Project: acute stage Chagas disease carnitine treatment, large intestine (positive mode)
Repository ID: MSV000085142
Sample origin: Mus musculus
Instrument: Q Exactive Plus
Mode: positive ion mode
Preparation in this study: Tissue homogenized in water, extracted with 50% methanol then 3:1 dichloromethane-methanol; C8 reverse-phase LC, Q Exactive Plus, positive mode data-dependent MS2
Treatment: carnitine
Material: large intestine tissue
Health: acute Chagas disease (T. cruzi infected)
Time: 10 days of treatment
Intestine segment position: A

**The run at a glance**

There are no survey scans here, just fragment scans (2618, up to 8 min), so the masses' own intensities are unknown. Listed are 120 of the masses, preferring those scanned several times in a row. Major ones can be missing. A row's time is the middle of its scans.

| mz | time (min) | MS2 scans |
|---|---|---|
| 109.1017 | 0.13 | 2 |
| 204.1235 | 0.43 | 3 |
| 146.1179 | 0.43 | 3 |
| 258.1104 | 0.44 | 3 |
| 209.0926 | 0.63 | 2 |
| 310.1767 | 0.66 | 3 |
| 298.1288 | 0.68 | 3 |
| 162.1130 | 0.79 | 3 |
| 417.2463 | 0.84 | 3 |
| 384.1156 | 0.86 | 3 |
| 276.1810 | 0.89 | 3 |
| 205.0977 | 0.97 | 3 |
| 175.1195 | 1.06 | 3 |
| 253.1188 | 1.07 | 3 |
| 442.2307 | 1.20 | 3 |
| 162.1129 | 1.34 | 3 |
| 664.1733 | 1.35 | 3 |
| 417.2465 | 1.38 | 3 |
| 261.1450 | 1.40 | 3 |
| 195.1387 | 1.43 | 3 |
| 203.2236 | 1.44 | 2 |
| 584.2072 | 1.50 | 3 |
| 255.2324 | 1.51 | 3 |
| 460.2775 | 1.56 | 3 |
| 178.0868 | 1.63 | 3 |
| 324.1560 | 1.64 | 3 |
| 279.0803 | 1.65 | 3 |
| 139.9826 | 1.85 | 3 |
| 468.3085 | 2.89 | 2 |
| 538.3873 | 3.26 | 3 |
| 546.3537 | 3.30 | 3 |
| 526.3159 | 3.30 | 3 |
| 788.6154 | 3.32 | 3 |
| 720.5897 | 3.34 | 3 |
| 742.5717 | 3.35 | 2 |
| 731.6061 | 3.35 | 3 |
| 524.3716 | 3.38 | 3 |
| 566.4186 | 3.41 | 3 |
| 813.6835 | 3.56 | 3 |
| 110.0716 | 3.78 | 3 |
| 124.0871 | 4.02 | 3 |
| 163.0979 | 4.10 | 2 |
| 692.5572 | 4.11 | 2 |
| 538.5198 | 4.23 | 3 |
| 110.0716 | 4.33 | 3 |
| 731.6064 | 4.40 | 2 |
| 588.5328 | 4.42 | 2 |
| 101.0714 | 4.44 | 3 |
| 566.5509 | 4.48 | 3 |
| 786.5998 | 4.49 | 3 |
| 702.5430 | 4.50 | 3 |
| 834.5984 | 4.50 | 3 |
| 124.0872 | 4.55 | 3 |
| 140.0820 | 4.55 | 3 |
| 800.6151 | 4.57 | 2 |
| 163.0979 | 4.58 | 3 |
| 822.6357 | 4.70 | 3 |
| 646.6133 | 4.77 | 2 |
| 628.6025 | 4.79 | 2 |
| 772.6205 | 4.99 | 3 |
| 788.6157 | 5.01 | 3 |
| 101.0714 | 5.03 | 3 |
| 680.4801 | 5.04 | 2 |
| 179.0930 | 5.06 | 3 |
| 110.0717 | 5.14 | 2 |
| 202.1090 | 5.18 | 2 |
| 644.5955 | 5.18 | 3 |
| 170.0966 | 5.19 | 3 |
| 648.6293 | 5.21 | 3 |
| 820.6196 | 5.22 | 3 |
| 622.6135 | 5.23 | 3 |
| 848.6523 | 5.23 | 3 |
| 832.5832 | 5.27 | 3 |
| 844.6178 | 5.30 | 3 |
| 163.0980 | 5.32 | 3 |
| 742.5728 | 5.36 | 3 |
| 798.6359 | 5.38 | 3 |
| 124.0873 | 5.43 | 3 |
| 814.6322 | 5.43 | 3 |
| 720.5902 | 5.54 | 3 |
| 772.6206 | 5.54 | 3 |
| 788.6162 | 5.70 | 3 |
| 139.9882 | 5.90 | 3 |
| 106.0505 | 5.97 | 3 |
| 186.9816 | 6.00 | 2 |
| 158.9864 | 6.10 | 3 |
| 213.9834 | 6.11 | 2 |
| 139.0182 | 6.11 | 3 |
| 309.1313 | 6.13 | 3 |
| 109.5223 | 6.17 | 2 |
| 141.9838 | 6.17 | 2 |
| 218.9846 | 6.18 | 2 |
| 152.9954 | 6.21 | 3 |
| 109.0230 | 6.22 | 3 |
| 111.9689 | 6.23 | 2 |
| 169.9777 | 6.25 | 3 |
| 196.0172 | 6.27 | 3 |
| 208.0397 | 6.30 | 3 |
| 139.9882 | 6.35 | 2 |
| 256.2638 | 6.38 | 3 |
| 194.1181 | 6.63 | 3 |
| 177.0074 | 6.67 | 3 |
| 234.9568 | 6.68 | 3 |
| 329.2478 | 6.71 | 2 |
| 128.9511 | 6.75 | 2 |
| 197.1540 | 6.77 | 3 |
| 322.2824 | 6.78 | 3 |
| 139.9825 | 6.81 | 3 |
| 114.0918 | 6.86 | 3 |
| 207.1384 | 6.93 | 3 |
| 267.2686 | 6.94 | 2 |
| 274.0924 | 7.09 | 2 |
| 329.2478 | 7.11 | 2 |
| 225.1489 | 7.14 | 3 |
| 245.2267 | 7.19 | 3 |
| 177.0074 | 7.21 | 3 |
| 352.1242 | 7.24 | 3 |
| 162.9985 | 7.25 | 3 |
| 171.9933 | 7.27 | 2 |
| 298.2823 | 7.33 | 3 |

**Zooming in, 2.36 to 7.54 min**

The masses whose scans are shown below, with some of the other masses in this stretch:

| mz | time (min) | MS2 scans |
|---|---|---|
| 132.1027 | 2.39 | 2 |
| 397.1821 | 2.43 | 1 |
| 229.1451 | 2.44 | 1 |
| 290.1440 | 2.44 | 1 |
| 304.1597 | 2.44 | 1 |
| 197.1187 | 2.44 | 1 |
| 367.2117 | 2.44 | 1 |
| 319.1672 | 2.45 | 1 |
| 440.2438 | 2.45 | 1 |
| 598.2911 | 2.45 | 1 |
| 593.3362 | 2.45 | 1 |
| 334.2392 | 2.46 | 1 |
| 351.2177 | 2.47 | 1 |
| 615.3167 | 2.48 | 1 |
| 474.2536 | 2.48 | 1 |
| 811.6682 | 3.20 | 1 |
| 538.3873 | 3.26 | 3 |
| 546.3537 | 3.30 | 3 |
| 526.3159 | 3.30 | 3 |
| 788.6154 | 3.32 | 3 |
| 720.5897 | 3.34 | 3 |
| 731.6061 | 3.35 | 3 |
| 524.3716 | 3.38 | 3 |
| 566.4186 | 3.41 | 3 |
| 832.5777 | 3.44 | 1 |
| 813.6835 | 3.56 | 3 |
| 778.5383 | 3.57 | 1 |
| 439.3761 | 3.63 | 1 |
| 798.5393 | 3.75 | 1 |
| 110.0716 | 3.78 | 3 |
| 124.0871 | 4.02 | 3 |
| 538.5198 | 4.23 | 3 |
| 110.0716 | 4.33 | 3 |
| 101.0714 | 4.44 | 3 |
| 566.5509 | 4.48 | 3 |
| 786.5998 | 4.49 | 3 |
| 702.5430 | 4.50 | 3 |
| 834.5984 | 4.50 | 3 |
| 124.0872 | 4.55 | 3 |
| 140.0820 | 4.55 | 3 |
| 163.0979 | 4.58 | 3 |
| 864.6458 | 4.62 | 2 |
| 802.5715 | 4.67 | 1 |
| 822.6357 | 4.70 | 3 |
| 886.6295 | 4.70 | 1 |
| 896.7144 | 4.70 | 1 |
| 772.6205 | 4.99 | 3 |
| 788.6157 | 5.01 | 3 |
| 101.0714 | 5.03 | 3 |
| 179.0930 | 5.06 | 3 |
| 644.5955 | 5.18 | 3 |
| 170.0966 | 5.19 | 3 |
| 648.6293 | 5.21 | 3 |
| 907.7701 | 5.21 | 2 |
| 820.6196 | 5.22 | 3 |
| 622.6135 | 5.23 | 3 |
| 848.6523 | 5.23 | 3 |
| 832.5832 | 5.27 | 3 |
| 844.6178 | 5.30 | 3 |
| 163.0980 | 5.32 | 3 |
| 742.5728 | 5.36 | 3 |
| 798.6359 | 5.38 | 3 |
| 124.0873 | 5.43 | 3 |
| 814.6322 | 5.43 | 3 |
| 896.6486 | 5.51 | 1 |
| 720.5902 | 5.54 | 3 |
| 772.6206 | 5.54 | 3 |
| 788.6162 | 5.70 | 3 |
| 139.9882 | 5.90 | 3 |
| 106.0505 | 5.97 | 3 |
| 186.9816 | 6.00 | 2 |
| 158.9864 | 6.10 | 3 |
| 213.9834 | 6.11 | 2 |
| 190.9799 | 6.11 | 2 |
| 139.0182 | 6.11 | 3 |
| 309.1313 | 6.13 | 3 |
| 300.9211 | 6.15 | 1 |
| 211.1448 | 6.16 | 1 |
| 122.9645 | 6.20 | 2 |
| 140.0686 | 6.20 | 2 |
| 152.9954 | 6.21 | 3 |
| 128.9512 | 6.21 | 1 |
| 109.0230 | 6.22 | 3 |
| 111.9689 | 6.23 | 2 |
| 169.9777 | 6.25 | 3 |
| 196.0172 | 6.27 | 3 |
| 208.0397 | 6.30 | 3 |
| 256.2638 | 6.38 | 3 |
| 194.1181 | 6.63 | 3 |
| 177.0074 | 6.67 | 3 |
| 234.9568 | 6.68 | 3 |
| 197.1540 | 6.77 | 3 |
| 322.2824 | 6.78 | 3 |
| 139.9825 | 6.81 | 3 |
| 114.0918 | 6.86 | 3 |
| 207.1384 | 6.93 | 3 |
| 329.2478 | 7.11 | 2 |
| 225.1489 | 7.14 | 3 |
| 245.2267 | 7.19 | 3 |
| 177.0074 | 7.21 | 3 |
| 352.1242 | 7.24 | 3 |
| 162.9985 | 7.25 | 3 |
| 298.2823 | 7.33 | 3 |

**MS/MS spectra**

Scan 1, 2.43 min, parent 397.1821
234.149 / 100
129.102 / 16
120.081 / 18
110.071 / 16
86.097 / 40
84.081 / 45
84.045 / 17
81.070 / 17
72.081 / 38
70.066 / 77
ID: Fragments with one fitting formula: 120.081 C8H10N+, 110.071 C5H8N3+, 86.097 C5H12N+, 84.081 C5H10N+, 84.045 C4H6NO+, 81.070 C6H9+, 72.081 C4H10N+, 70.066 C4H8N+. Possible markers: 120.081 (phenylalanine immonium), 110.071 (histidine immonium), 86.097 (leucine or isoleucine immonium). Tentative formulas, best first: C15H29N2O10+ 0.43.

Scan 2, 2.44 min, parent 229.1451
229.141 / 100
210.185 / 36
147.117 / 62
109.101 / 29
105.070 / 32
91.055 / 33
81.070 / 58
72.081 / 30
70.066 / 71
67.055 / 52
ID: Tentative formulas, best first: C13H17N4+ 0.86. Top candidate: [M+H]+ of C13H16N4. If C13H17N4+: peaks explained: 147.117 C11H15+, 109.101 C8H13+, 105.070 C8H9+, 91.055 C7H7+, 81.070 C6H9+, 72.081 C4H10N+, 70.066 C4H8N+, 67.055 C5H7+.

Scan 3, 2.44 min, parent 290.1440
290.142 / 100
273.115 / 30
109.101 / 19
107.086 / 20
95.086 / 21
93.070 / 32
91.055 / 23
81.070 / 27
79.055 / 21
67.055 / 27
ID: Best ion formula, uncertain: C13H24NO4S+.
Peaks: 290.142 = C13H24NO4S+ precursor; 273.115 = C13H21O4S+ (loss of NH3); 109.101 = C8H13+; 107.086 = C8H11+; 95.086 = C7H11+; 93.070 = C7H9+; 91.055 = C7H7+; 81.070 = C6H9+; 79.055 = C6H7+; 67.055 = C5H7+

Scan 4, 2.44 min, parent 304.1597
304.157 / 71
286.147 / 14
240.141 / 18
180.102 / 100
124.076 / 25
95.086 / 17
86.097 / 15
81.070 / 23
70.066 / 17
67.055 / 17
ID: Fragments with one fitting formula: 95.086 C7H11+, 86.097 C5H12N+, 81.070 C6H9+, 70.066 C4H8N+, 67.055 C5H7+. Possible markers: 70.066 (proline immonium).

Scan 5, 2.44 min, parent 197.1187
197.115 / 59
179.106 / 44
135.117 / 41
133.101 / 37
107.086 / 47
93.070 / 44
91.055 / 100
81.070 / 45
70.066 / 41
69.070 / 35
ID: Fragments with one fitting formula: 135.117 C10H15+, 133.101 C10H13+, 107.086 C8H11+, 93.070 C7H9+, 91.055 C7H7+, 81.070 C6H9+, 69.070 C5H9+. Possible markers: 91.055 (benzyl or tropylium).

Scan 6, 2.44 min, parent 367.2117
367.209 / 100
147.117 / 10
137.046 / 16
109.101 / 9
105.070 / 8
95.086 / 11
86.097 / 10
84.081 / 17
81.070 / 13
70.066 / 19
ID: Fragments with one fitting formula: 147.117 C11H15+, 109.101 C8H13+, 105.070 C8H9+, 95.086 C7H11+, 86.097 C5H12N+, 84.081 C5H10N+, 81.070 C6H9+, 70.066 C4H8N+. Possible markers: 86.097 (leucine or isoleucine immonium), 84.081 (lysine or pipecolate immonium), 70.066 (proline immonium). Tentative formulas, best first: C21H27N4O2+ 0.31.

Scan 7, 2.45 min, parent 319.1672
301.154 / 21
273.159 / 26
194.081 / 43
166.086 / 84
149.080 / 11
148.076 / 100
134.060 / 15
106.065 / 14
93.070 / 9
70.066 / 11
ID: Likely formula C17H22N2O4 ([M+H]+, ion C17H23N2O4+).
Peaks: 301.154 = C17H21N2O3+ (loss of H2O); 273.159 = C16H21N2O2+ (loss of CH2O2); 194.081 = C10H12NO3+; 166.086 = C9H12NO2+; 148.076 = C9H10NO+; 134.060 = C8H8NO+; 106.065 = C7H8N+; 93.070 = C7H9+; 70.066 = C4H8N+

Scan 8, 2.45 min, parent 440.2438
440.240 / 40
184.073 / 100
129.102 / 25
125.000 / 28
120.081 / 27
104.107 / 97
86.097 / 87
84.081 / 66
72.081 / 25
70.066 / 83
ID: Tentatively the lipid PC 11:0 (C19H38NO8P, [M+H]+). A better scan would help confirm this.
Peaks: 440.240 = C19H39NO8P+ precursor; 184.073 = C5H15NO4P+; 125.000 = C2H6O4P+; 120.081 = C8H10N+; 104.107 = C5H14NO+; 86.097 = C5H12N+; 84.081 = C5H10N+; 72.081 = C4H10N+; 70.066 = C4H8N+

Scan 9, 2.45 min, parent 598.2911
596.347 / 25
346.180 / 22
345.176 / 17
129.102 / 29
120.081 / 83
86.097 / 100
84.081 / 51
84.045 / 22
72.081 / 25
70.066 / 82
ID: Best ion formula, uncertain: C33H41N3NaO6+. This ion alone may not settle the call.
Peaks: 129.102 = C6H13N2O+; 120.081 = C8H10N+; 86.097 = C5H12N+; 84.081 = C5H10N+; 84.045 = C4H6NO+; 72.081 = C4H10N+; 70.066 = C4H8N+

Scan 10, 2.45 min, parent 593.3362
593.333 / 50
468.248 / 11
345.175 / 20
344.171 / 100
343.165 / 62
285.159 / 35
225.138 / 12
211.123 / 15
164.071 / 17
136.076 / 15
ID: Likely formula C33H44N4O6 ([M+H]+, ion C33H45N4O6+). Class: Tetrapyrroles and derivatives.
Peaks: 593.333 = C33H45N4O6+ precursor; 468.248 = C26H34N3O5+; 344.171 = C14H24N4O6+•; 343.165 = C19H23N2O4+; 285.159 = C17H21N2O2+; 225.138 = C15H17N2+; 211.123 = C14H15N2+; 164.071 = C9H10NO2+; 136.076 = C8H10NO+
Ranked candidates for C33H44N4O6 [M+H]+: CCC1=C(C)C(=O)NC1CC1=NC(=Cc2[nH]c(CC3NC(=O)C(CC)C3C)c(C)c2CCC(=O)O)C(CCC(=O)O)=C1C (in silico): 12%; CCC=C(C)C(Cc1[nH]c(C=C2N=C(CC3NC(=O)C(C)=C3CC)C(C)=C2CCC(=O)O)c(CCC(=O)O)c1C)NC=O: 4%; none of these: 84%

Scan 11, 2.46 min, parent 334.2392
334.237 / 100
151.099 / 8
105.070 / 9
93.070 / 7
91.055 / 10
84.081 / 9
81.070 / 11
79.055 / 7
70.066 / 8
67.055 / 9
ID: Best ion formula, uncertain: C20H32NO3+.
Peaks: 334.237 = C20H32NO3+ precursor; 151.099 = C9H13NO+•; 105.070 = C8H9+; 93.070 = C7H9+; 91.055 = C7H7+; 84.081 = C5H10N+; 81.070 = C6H9+; 79.055 = C6H7+; 70.066 = C4H8N+; 67.055 = C5H7+

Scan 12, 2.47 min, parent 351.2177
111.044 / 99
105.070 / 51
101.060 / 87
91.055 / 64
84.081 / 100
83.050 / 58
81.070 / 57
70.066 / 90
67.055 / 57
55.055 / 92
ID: Fragments with one fitting formula: 105.070 C8H9+, 101.060 C5H9O2+, 91.055 C7H7+, 84.081 C5H10N+, 83.050 C5H7O+, 81.070 C6H9+, 70.066 C4H8N+, 67.055 C5H7+, 55.055 C4H7+. Possible markers: 91.055 (benzyl or tropylium), 84.081 (lysine or pipecolate immonium), 70.066 (proline immonium).

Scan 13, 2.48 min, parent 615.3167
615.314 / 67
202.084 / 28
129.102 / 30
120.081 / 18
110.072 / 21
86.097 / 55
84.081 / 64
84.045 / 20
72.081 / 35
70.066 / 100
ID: Elutes with scan 10, and together they fit one molecule, C33H44N4O6, as [M+H]+ there and [M+Na]+ here. The ion is then C33H44N4NaO6+.
Peaks: 615.314 = C33H44N4NaO6+ precursor; 129.102 = C6H13N2O+; 120.081 = C8H10N+; 110.072 = C5H8N3+; 86.097 = C5H12N+; 84.081 = C5H10N+; 84.045 = C4H6NO+; 72.081 = C4H10N+; 70.066 = C4H8N+

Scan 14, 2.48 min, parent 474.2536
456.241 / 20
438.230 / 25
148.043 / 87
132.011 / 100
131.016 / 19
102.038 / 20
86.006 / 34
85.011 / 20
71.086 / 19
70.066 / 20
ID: Likely formula C23H39NO7S ([M+H]+, ion C23H40NO7S+).
Peaks: 456.241 = C23H38NO6S+ (loss of H2O); 438.230 = C23H36NO5S+ (loss of 2 H2O); 148.043 = C5H10NO2S+; 132.011 = C4H6NO2S+; 131.016 = C5H7O2S+; 102.038 = C4H8NS+; 86.006 = C3H4NS+; 85.011 = C4H5S+; 71.086 = C5H11+; 70.066 = C4H8N+

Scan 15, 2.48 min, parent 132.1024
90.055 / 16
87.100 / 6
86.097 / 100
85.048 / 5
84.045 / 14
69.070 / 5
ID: Tentatively Leucine, CC(C)CC(N)C(=O)O or a related isomer (C6H13NO2, [M+H]+). Class: Carboxylic acids and derivatives.
Peaks: 90.055 = C3H8NO2+ (loss of C3H6); 86.097 = C5H12N+ (loss of CH2O2); 84.045 = C4H6NO+; 69.070 = C5H9+ (loss of CH5NO2)

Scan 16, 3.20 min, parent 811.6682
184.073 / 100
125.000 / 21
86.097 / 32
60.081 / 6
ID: Likely the lipid SM 42:3;O2 (C47H91N2O6P, [M+H]+).
Peaks: 184.073 = C5H15NO4P+; 125.000 = C2H6O4P+; 86.097 = C5H12N+; 60.081 = C3H10N+

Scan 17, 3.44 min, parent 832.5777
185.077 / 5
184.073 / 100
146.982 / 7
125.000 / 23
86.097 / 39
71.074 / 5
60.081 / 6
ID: Best ion formula, uncertain: C46H84NNaO8P+. Class: Glycerophospholipids.
Peaks: 146.982 = C2H5NaO4P+; 86.097 = C5H12N+; 60.081 = C3H10N+

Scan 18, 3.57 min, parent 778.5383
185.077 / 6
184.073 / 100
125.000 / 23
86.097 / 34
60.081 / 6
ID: Best ion formula, uncertain: C42H78NNaO8P+. Class: Glycerophospholipids. This ion alone may not settle the call.
Peaks: 86.097 = C5H12N+; 60.081 = C3H10N+

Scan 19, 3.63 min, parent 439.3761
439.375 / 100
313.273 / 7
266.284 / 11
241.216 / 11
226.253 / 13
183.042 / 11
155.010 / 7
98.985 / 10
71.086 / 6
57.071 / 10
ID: Fragments with one fitting formula: 71.086 C5H11+, 57.071 C4H9+.

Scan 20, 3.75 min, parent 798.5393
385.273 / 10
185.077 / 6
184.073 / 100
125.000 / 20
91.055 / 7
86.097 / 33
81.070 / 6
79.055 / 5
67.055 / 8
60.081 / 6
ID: Best ion formula, uncertain: C45H78NNaO7P+. This ion alone may not settle the call.
Peaks: 91.055 = C7H7+; 86.097 = C5H12N+; 81.070 = C6H9+; 79.055 = C6H7+; 67.055 = C5H7+; 60.081 = C3H10N+

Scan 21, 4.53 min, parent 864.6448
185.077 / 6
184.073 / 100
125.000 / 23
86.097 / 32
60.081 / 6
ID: Level 3: PC 42:5 | C50H90NO8P | [M+H]+.
Peaks: 184.073 = C5H15NO4P+; 125.000 = C2H6O4P+; 86.097 = C5H12N+; 60.081 = C3H10N+

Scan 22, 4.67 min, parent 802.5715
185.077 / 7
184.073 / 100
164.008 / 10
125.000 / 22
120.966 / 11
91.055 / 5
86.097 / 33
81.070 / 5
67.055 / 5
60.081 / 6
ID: Best ion formula, uncertain: C45H82NNaO7P+. This ion alone may not settle the call.
Peaks: 164.008 = C2H8NNaO4P+; 91.055 = C7H7+; 86.097 = C5H12N+; 81.070 = C6H9+; 67.055 = C5H7+; 60.081 = C3H10N+

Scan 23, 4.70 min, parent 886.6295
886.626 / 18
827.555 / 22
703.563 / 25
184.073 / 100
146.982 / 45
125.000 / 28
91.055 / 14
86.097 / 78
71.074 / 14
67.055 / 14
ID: Elutes with scan 21, and the two masses fit one molecule, C50H90NO8P, as [M+H]+ there and [M+Na]+ here. So this ion is probably C50H90NNaO8P+.
Peaks: 886.626 = C50H90NNaO8P+ precursor; 827.555 = C47H81NaO8P+ (loss of C3H9N); 146.982 = C2H5NaO4P+; 91.055 = C7H7+; 86.097 = C5H12N+; 67.055 = C5H7+

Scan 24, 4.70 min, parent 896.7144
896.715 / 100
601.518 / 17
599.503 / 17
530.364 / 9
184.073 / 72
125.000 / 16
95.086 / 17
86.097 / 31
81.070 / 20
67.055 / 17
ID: Best ion formula, uncertain: C52H99NO8P+. This ion alone may not settle the call.
Peaks: 896.715 = C52H99NO8P+ precursor; 601.518 = C39H69O4+; 599.503 = C39H67O4+; 530.364 = C28H53NO6P+; 184.073 = C5H15NO4P+; 125.000 = C2H6O4P+; 95.086 = C7H11+; 86.097 = C5H12N+; 81.070 = C6H9+; 67.055 = C5H7+

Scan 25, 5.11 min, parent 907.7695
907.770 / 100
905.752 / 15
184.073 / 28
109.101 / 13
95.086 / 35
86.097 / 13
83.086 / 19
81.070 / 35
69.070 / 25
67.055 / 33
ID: Fragments with one fitting formula: 109.101 C8H13+, 95.086 C7H11+, 86.097 C5H12N+, 83.086 C6H11+, 81.070 C6H9+, 69.070 C5H9+, 67.055 C5H7+.

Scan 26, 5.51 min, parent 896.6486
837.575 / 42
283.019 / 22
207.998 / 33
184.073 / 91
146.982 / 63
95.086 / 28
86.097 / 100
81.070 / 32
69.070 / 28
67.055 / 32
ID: Neutral losses: C3H9N to 837.575. Fragments with one fitting formula: 95.086 C7H11+, 86.097 C5H12N+, 81.070 C6H9+, 69.070 C5H9+, 67.055 C5H7+.

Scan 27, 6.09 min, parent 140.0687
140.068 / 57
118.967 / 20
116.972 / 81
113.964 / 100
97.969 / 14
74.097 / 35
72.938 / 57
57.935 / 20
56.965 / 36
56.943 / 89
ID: Reads as inorganic or metal-containing ion.

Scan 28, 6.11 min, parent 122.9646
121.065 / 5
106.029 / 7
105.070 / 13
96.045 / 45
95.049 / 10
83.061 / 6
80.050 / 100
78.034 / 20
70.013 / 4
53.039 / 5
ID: Unassigned.

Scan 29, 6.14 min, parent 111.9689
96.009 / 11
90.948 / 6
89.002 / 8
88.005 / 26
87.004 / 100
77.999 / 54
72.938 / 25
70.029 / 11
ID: Not annotated.

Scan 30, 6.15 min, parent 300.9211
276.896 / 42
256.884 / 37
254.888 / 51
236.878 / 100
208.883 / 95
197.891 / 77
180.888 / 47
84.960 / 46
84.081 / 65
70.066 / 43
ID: Reads as inorganic or metal-containing ion.

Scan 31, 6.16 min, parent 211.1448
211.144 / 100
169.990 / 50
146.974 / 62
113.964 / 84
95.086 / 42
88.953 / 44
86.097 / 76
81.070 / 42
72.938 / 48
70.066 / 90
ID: Best ion formula, uncertain: C11H19N2O2+.
Peaks: 211.144 = C11H19N2O2+ precursor; 95.086 = C7H11+; 86.097 = C5H12N+; 81.070 = C6H9+; 70.066 = C4H8N+

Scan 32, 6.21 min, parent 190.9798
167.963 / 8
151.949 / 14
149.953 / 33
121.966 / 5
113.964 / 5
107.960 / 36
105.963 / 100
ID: Reads as inorganic or metal-containing ion.

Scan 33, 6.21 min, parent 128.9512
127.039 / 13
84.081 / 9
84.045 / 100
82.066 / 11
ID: Best ion formula, uncertain: C2H3Cl2O2+. A better scan would help confirm this. Some main peaks are unassigned, so the spectrum may be mixed.

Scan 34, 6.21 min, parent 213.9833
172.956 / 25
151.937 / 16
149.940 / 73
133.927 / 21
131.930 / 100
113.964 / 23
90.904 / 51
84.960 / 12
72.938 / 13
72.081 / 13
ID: Reads as inorganic or metal-containing ion.

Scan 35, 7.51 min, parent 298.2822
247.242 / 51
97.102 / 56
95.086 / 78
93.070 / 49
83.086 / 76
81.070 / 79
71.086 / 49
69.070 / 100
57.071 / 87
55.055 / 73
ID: Tentatively the lipid FA 18:1 methyl ester (C19H36O2, [M+H]+). What was isolated is the M+1 isotope of that ion.

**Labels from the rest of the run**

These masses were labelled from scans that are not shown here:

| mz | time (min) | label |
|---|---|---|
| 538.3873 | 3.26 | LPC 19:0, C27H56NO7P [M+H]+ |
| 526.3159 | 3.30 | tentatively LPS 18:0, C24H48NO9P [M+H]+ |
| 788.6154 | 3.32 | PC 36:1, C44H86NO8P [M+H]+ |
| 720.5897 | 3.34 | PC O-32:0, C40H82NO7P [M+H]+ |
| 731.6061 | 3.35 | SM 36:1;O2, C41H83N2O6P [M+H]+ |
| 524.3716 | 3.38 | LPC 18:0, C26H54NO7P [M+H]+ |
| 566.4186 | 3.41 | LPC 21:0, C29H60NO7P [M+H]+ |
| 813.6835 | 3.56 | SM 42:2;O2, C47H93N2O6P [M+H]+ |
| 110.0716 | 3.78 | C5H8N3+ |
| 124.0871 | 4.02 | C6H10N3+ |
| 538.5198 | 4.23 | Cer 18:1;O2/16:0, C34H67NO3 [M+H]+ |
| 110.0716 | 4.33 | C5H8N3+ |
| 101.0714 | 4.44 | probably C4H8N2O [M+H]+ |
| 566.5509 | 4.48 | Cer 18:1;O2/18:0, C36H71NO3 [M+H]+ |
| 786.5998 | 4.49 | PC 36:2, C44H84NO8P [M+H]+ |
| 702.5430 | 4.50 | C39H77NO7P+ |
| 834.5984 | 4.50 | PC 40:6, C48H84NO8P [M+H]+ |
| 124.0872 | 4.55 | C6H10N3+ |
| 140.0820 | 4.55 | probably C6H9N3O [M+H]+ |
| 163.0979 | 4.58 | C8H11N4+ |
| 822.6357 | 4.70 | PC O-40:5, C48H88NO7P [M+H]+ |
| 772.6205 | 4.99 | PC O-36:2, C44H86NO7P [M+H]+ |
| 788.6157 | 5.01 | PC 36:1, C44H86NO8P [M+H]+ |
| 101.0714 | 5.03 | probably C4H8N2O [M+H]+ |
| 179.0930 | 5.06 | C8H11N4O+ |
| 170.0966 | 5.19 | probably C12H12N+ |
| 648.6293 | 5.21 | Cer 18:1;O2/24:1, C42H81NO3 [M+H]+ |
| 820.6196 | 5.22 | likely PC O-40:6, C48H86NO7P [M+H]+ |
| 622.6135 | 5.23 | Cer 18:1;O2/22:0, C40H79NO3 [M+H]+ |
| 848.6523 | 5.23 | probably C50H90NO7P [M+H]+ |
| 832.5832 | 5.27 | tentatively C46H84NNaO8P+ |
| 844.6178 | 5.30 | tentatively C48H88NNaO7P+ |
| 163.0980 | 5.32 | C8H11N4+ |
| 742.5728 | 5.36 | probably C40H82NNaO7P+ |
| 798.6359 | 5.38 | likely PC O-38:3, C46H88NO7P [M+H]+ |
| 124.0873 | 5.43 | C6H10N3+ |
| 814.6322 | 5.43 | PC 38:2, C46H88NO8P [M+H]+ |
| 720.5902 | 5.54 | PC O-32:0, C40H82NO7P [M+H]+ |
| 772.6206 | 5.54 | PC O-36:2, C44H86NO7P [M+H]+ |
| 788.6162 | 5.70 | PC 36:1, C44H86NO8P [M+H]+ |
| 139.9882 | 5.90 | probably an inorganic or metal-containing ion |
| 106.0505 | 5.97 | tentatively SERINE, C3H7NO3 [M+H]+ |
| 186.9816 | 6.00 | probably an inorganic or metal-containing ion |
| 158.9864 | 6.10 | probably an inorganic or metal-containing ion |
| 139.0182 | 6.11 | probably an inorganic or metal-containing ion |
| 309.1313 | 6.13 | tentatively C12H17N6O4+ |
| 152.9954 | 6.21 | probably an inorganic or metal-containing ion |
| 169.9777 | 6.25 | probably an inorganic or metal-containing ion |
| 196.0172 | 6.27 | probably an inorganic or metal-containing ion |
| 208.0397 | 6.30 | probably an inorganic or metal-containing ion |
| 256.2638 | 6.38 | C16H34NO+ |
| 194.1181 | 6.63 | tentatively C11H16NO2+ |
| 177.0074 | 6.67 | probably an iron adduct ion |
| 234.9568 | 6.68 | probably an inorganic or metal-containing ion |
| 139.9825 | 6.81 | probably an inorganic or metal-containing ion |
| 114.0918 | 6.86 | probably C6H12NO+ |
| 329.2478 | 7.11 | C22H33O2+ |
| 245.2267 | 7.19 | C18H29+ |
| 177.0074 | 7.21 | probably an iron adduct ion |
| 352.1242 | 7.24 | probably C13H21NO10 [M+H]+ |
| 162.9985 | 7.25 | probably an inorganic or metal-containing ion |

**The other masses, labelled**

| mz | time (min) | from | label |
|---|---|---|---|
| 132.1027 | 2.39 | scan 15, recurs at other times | tentatively Leucine or an isomer, C6H13NO2 [M+H]+ (perhaps background, or a peak's tail) |
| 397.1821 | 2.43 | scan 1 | unknown |
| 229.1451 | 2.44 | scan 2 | unknown |
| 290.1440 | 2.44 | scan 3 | tentatively C13H24NO4S+ |
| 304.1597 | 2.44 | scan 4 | unknown |
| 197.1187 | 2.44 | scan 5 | unknown |
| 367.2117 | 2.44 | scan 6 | unknown |
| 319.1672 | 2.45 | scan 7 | probably C17H22N2O4 [M+H]+ |
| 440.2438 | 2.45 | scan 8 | tentatively PC 11:0, C19H38NO8P [M+H]+ |
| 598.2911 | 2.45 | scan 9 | tentatively C33H41N3NaO6+ |
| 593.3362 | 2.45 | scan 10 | probably C33H44N4O6 [M+H]+ |
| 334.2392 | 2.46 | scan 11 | tentatively C20H32NO3+ |
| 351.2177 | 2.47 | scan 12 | unknown |
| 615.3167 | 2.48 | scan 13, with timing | probably [M+Na]+ of the molecule that gives 593.3362 (C33H44N4O6) |
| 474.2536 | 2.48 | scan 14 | probably C23H39NO7S [M+H]+ |
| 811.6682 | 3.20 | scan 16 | likely SM 42:3;O2, C47H91N2O6P [M+H]+ |
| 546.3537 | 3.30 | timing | probably [M+Na]+ of the molecule that gives 524.3716 (LPC 18:0) |
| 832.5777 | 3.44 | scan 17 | tentatively C46H84NNaO8P+ |
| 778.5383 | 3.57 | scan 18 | tentatively C42H78NNaO8P+ |
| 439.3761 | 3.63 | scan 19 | unknown |
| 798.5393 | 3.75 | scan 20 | tentatively C45H78NNaO7P+ |
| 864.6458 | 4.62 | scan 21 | PC 42:5, C50H90NO8P [M+H]+ |
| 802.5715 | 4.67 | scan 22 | tentatively C45H82NNaO7P+ |
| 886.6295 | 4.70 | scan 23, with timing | probably [M+Na]+ of the molecule that gives 864.6458 (PC 42:5) |
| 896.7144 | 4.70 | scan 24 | tentatively C52H99NO8P+ |
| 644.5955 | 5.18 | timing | probably [M+Na]+ of the molecule that gives 622.6135 (Cer 18:1;O2/22:0) |
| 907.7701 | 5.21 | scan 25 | unknown |
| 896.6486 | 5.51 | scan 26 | unknown |
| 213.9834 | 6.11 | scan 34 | probably an inorganic or metal-containing ion |
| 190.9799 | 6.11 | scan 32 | probably an inorganic or metal-containing ion |
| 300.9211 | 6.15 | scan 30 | probably an inorganic or metal-containing ion |
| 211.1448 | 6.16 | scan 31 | tentatively C11H19N2O2+ |
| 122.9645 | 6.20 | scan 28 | unknown |
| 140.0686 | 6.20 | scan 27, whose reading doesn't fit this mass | unknown |
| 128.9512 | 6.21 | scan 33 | tentatively C2H3Cl2O2+ (the spectrum may be mixed) |
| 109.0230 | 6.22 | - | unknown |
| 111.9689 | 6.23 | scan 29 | unknown |
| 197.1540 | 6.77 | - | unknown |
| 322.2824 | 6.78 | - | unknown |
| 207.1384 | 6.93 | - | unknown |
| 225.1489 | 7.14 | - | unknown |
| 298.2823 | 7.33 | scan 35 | perhaps an isotope peak of C19H37O2+ |

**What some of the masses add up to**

- At 2.45 min, 2 masses probably come from one molecule, C33H44N4O6: 593.3362 [M+H]+ and 615.3167 [M+Na]+.
- At 3.38 min, 2 masses probably come from one molecule, LPC 18:0 (C26H54NO7P): 524.3716 [M+H]+ and 546.3537 [M+Na]+.
- At 4.62 min, 2 masses probably come from one molecule, PC 42:5 (C50H90NO8P): 864.6458 [M+H]+ and 886.6295 [M+Na]+.
- At 5.23 min, 2 masses probably come from one molecule, Cer 18:1;O2/22:0 (C40H79NO3): 622.6135 [M+H]+ and 644.5955 [M+Na]+.